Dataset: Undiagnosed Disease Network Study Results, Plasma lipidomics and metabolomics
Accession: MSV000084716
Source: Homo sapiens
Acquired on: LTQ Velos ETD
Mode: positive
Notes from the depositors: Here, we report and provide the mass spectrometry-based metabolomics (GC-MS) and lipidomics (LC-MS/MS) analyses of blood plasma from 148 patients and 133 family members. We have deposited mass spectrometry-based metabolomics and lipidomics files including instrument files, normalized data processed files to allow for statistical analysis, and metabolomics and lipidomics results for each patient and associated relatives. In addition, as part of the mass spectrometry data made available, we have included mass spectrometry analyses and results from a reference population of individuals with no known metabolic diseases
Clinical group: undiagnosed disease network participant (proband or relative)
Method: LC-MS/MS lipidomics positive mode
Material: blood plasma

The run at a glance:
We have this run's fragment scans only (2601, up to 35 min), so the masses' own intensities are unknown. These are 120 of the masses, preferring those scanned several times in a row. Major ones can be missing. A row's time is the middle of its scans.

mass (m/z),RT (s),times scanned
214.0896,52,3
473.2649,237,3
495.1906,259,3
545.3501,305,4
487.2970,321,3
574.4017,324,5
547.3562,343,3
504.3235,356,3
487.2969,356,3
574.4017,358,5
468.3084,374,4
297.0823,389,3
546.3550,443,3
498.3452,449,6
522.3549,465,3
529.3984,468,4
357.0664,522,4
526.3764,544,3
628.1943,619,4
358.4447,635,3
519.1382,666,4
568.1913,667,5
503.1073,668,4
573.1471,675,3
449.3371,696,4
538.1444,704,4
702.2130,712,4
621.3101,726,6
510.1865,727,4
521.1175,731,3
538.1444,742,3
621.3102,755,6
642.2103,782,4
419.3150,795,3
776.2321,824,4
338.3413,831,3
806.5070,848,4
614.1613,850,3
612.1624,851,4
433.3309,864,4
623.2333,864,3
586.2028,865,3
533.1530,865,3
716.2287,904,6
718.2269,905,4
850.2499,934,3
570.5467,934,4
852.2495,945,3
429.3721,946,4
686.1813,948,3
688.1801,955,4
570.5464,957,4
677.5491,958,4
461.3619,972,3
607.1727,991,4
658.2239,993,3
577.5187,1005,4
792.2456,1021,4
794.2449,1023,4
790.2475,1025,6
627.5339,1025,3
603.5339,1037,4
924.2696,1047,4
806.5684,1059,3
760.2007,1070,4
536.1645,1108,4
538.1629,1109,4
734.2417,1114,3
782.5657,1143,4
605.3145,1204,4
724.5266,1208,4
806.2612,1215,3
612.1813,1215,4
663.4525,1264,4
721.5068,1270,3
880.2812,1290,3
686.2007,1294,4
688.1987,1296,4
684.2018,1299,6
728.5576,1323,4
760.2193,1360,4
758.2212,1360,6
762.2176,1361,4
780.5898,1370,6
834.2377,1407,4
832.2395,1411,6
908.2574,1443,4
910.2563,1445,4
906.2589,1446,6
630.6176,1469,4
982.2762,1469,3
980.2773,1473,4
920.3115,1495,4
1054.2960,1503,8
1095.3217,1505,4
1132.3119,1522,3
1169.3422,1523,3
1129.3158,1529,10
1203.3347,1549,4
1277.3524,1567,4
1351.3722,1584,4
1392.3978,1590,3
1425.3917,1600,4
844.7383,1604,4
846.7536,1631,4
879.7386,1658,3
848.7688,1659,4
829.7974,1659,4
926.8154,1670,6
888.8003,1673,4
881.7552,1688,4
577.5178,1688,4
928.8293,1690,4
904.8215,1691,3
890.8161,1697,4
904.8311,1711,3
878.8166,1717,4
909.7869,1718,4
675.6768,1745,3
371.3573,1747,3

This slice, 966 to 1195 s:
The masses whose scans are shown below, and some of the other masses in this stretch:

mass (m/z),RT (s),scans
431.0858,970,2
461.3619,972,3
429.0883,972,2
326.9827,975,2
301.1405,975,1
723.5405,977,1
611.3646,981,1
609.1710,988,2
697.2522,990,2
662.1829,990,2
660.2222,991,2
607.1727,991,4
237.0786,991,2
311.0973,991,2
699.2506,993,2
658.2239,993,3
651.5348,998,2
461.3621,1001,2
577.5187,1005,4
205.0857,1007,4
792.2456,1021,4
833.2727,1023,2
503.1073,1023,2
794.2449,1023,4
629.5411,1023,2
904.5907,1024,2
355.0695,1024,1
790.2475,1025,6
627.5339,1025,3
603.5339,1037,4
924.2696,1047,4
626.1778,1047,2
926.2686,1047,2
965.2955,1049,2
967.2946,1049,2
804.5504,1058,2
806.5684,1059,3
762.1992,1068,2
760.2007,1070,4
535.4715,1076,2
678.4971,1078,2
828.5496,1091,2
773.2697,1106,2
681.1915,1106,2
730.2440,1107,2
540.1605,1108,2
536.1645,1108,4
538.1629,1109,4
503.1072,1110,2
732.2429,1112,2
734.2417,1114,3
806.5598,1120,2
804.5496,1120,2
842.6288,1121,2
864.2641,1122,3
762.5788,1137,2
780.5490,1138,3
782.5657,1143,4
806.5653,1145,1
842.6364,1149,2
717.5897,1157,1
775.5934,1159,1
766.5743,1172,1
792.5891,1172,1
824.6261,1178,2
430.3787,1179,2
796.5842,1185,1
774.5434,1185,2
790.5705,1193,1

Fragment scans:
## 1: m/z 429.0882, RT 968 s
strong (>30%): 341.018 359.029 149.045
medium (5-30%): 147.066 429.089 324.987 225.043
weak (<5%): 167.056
Reads as siloxane background ion.

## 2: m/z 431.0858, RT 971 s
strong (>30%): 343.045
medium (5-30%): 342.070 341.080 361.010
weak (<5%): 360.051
Reads as inorganic or metal-containing ion. A better scan would help confirm this.

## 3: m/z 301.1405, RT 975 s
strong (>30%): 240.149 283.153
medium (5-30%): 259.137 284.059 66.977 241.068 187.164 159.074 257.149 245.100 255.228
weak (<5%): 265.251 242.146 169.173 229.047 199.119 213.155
Ion formula C16H22NaO4+; adduct and structure open. Likely class: Benzene and substituted derivatives. Another ion of the same compound would help confirm this.
Fragment ions: 240.149 = C15H21NaO+•

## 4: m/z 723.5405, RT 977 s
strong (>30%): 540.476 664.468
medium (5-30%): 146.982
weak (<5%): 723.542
A weak lead: SM 34:2;O2, C39H77N2O6P, [M+Na]+.
Fragment ions: 146.982 = C2H5NaO4P+; 664.468 = C36H68NNaO6P+ (loss of C3H9N); 723.542 = C39H77N2NaO6P+ precursor

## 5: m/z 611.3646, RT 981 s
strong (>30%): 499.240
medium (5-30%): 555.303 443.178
Ion formula probably C40H52O3P+.
Ranked candidates for C40H51O3P [M+H]+: CC(C)(C)c1ccc(OP(Oc2ccc(-c3ccccc3)cc2)Oc2ccc(C(C)(C)C)cc2C(C)(C)C)c(C(C)(C)C)c1 (in silico), p=0.10; not listed, p=0.90
Fragment ions: 443.178 = C28H28O3P+ (loss of C12H24); 499.240 = C32H36O3P+ (loss of C8H16); 555.303 = C36H44O3P+ (loss of C4H8)

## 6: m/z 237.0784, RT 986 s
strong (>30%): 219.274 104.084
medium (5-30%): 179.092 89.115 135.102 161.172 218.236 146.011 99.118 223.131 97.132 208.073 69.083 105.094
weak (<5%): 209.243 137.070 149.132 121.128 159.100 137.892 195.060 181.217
Ion formula probably C12H14ClN2O+. A better scan would help confirm this. Much of the strong signal is not assigned to this ion.

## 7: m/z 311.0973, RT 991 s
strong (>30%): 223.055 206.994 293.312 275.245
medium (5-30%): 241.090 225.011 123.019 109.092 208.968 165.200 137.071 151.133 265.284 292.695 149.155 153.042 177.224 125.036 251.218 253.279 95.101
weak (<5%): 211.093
Reads as siloxane background ion. A better scan would help confirm this.

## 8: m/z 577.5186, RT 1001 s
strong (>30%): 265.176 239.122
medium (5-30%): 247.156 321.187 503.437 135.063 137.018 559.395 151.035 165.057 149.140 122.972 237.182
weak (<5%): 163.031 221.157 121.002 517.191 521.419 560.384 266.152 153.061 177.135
Ion formula C37H69O4+; adduct and structure open. A better scan would help confirm this. Much of the strong signal is not assigned to this ion.

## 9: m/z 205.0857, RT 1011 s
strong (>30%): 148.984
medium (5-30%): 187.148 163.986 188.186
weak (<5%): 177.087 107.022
Ion formula C12H13O3+; adduct and structure open. A better scan would help confirm this. Much of the strong signal is not assigned to this ion.

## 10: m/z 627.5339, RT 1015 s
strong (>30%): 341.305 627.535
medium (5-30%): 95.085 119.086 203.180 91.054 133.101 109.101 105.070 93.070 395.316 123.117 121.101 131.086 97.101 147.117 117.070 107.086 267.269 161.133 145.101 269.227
Ion formula probably C41H71O4+.
Fragment ions: 91.054 = C7H7+; 93.070 = C7H9+; 95.085 = C7H11+; 97.101 = C7H13+; 105.070 = C8H9+; 107.086 = C8H11+; 109.101 = C8H13+; 117.070 = C9H9+; 119.086 = C9H11+; 121.101 = C9H13+; 123.117 = C9H15+; 131.086 = C10H11+; 133.101 = C10H13+; 145.101 = C11H13+; 147.117 = C11H15+; 161.133 = C12H17+; 203.180 = C15H23+; 267.269 = C18H35O+; 269.227 = C20H29+; 341.305 = C21H41O3+; 395.316 = C24H43O4+; 627.535 = C41H71O4+ precursor

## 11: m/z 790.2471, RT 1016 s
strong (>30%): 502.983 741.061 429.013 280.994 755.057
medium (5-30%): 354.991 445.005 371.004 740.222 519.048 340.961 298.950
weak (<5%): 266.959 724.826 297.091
Reads as siloxane background ion. A better scan would help confirm this.

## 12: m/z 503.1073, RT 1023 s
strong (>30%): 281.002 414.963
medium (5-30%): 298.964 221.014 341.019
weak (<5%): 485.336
Reads as siloxane background ion. A better scan would help confirm this.

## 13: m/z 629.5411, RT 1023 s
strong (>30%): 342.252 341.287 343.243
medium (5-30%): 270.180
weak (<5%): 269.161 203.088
Ion formula probably C41H71O4+. What was isolated is the M+2 isotope of that ion.

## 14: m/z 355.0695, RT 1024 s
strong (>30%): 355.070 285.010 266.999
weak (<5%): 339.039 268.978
Reads as siloxane background ion.

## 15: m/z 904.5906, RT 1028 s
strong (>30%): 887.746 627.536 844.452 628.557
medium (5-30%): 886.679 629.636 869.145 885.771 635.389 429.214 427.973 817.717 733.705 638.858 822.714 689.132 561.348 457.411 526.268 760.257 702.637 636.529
Ion formula probably C47H87NO13P+.

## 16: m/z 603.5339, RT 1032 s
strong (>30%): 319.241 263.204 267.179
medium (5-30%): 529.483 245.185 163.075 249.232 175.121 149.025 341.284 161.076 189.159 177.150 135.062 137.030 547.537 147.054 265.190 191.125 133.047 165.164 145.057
Ion formula probably C39H71O4+. Much of the strong signal is not assigned to this ion.

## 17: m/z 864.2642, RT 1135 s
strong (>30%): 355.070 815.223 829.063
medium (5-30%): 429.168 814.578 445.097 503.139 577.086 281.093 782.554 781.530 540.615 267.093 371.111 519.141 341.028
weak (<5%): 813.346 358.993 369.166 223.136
Reads as siloxane background ion. A better scan would help confirm this.

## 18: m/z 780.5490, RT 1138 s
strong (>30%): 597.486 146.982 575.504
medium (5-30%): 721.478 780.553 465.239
C42H80NNaO8P+; most likely C42H80NO8P as [M+Na]+. No structure assigned.
Fragment ions: 146.982 = C2H5NaO4P+; 465.239 = C23H39NaO6P+; 575.504 = C37H67O4+; 721.478 = C39H71NaO8P+ (loss of C3H9N); 780.553 = C42H80NNaO8P+ precursor

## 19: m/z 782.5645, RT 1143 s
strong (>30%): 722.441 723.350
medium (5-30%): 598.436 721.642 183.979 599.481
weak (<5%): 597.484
Ion formula probably C44H81NO8P+. A better scan would help confirm this. Much of the strong signal is not assigned to this ion.

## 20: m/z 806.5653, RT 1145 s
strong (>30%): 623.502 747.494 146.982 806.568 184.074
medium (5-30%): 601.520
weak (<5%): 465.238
Probably PC 36:3, C44H82NO8P, as [M+Na]+.
Fragment ions: 146.982 = C2H5NaO4P+; 601.520 = C39H69O4+; 747.494 = C41H73NaO8P+ (loss of C3H9N); 806.568 = C44H82NNaO8P+ precursor

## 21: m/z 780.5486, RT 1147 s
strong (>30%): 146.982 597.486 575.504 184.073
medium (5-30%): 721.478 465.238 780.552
C42H80NNaO8P+; most likely C42H80NO8P as [M+Na]+. No structure assigned. Likely class: Glycerophospholipids.
Fragment ions: 146.982 = C2H5NaO4P+; 465.238 = C23H39NaO6P+; 575.504 = C37H67O4+; 721.478 = C39H71NaO8P+ (loss of C3H9N); 780.552 = C42H80NNaO8P+ precursor

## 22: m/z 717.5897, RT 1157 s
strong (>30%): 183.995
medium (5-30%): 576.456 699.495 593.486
Ion formula probably C40H82N2O6P+.

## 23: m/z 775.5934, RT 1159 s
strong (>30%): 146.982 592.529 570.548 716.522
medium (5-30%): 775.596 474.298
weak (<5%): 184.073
Ion formula probably C42H84N2O8P+. Likely class: Glycerophospholipids. A better scan would help confirm this.
Fragment ions: 474.298 = C24H45NO6P+; 592.529 = C37H70NO4+ (loss of C5H14NO4P); 716.522 = C39H75NO8P+ (loss of C3H9N); 775.596 = C42H84N2O8P+ precursor

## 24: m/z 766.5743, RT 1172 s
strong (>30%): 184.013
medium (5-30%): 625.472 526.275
Probably PC 36:3, C44H82NO8P, as [M+H-H2O]+. A better scan would help confirm this.

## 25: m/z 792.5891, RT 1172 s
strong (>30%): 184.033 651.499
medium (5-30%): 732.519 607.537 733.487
Ion formula probably C46H83NO7P+. A better scan would help confirm this. Much of the strong signal is not assigned to this ion.

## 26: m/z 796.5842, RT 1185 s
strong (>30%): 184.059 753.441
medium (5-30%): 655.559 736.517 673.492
Ion formula probably C45H83NO8P+.

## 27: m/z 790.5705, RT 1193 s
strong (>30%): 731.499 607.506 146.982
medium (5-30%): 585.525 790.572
C44H82NNaO7P+; most likely C44H82NO7P as [M+Na]+. No structure assigned. Likely class: Glycerophospholipids.
Fragment ions: 146.982 = C2H5NaO4P+; 585.525 = C39H69O3+; 731.499 = C41H73NaO7P+ (loss of C3H9N); 790.572 = C44H82NNaO7P+ precursor

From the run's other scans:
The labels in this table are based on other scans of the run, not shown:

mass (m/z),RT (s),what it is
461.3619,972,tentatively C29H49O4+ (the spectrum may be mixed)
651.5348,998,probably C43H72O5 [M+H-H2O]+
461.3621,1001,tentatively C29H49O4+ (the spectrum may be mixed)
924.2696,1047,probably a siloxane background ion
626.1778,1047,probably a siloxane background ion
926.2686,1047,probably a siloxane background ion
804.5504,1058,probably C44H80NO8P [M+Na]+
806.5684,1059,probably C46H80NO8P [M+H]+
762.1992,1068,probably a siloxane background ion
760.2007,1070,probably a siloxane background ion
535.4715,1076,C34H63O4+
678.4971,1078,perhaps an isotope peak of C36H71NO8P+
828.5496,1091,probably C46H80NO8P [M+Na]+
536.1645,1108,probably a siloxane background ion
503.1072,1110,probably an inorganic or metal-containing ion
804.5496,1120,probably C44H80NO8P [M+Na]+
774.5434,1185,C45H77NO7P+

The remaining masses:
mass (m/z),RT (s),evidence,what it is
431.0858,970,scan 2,probably an inorganic or metal-containing ion
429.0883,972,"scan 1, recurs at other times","probably a siloxane background ion (perhaps background, or a peak's tail)"
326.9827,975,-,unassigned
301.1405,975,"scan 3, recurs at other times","probably C16H22NaO4+ (perhaps background, or a peak's tail)"
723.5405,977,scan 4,"tentatively SM 34:2;O2, C39H77N2O6P [M+Na]+"
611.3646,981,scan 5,tentatively C40H52O3P+
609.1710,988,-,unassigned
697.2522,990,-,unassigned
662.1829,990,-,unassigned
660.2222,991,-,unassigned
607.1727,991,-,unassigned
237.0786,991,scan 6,tentatively C12H14ClN2O+ (the spectrum may be mixed)
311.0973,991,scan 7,probably a siloxane background ion
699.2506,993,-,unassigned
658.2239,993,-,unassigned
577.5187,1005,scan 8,probably C37H69O4+ (the spectrum may be mixed)
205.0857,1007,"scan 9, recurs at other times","probably C12H13O3+ (the spectrum may be mixed) (perhaps background, or a peak's tail)"
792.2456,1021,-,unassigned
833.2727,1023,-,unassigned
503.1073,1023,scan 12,probably a siloxane background ion
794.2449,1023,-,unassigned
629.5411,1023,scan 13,perhaps an isotope peak of C41H71O4+
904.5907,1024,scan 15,tentatively C47H87NO13P+
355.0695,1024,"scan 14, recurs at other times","probably a siloxane background ion (perhaps background, or a peak's tail)"
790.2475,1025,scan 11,probably a siloxane background ion
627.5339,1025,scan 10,tentatively C41H71O4+
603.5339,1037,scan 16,tentatively C39H71O4+ (the spectrum may be mixed)
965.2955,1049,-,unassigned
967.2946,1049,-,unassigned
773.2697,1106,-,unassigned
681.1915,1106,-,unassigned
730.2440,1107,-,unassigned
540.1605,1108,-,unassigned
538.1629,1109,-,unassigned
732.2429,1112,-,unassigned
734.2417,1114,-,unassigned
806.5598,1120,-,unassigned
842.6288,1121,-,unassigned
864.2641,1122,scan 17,probably a siloxane background ion
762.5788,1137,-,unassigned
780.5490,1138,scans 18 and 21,probably C42H80NO8P [M+Na]+
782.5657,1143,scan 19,tentatively C44H81NO8P+ (the spectrum may be mixed)
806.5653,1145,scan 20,"likely PC 36:3, C44H82NO8P [M+Na]+"
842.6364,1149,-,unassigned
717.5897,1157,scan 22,tentatively C40H82N2O6P+
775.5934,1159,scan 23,tentatively C42H84N2O8P+
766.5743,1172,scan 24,"likely PC 36:3, C44H82NO8P [M+H-H2O]+"
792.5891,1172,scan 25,tentatively C46H83NO7P+ (the spectrum may be mixed)
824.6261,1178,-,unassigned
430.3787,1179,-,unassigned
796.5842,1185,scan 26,tentatively C45H83NO8P+
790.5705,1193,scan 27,probably C44H82NO7P [M+Na]+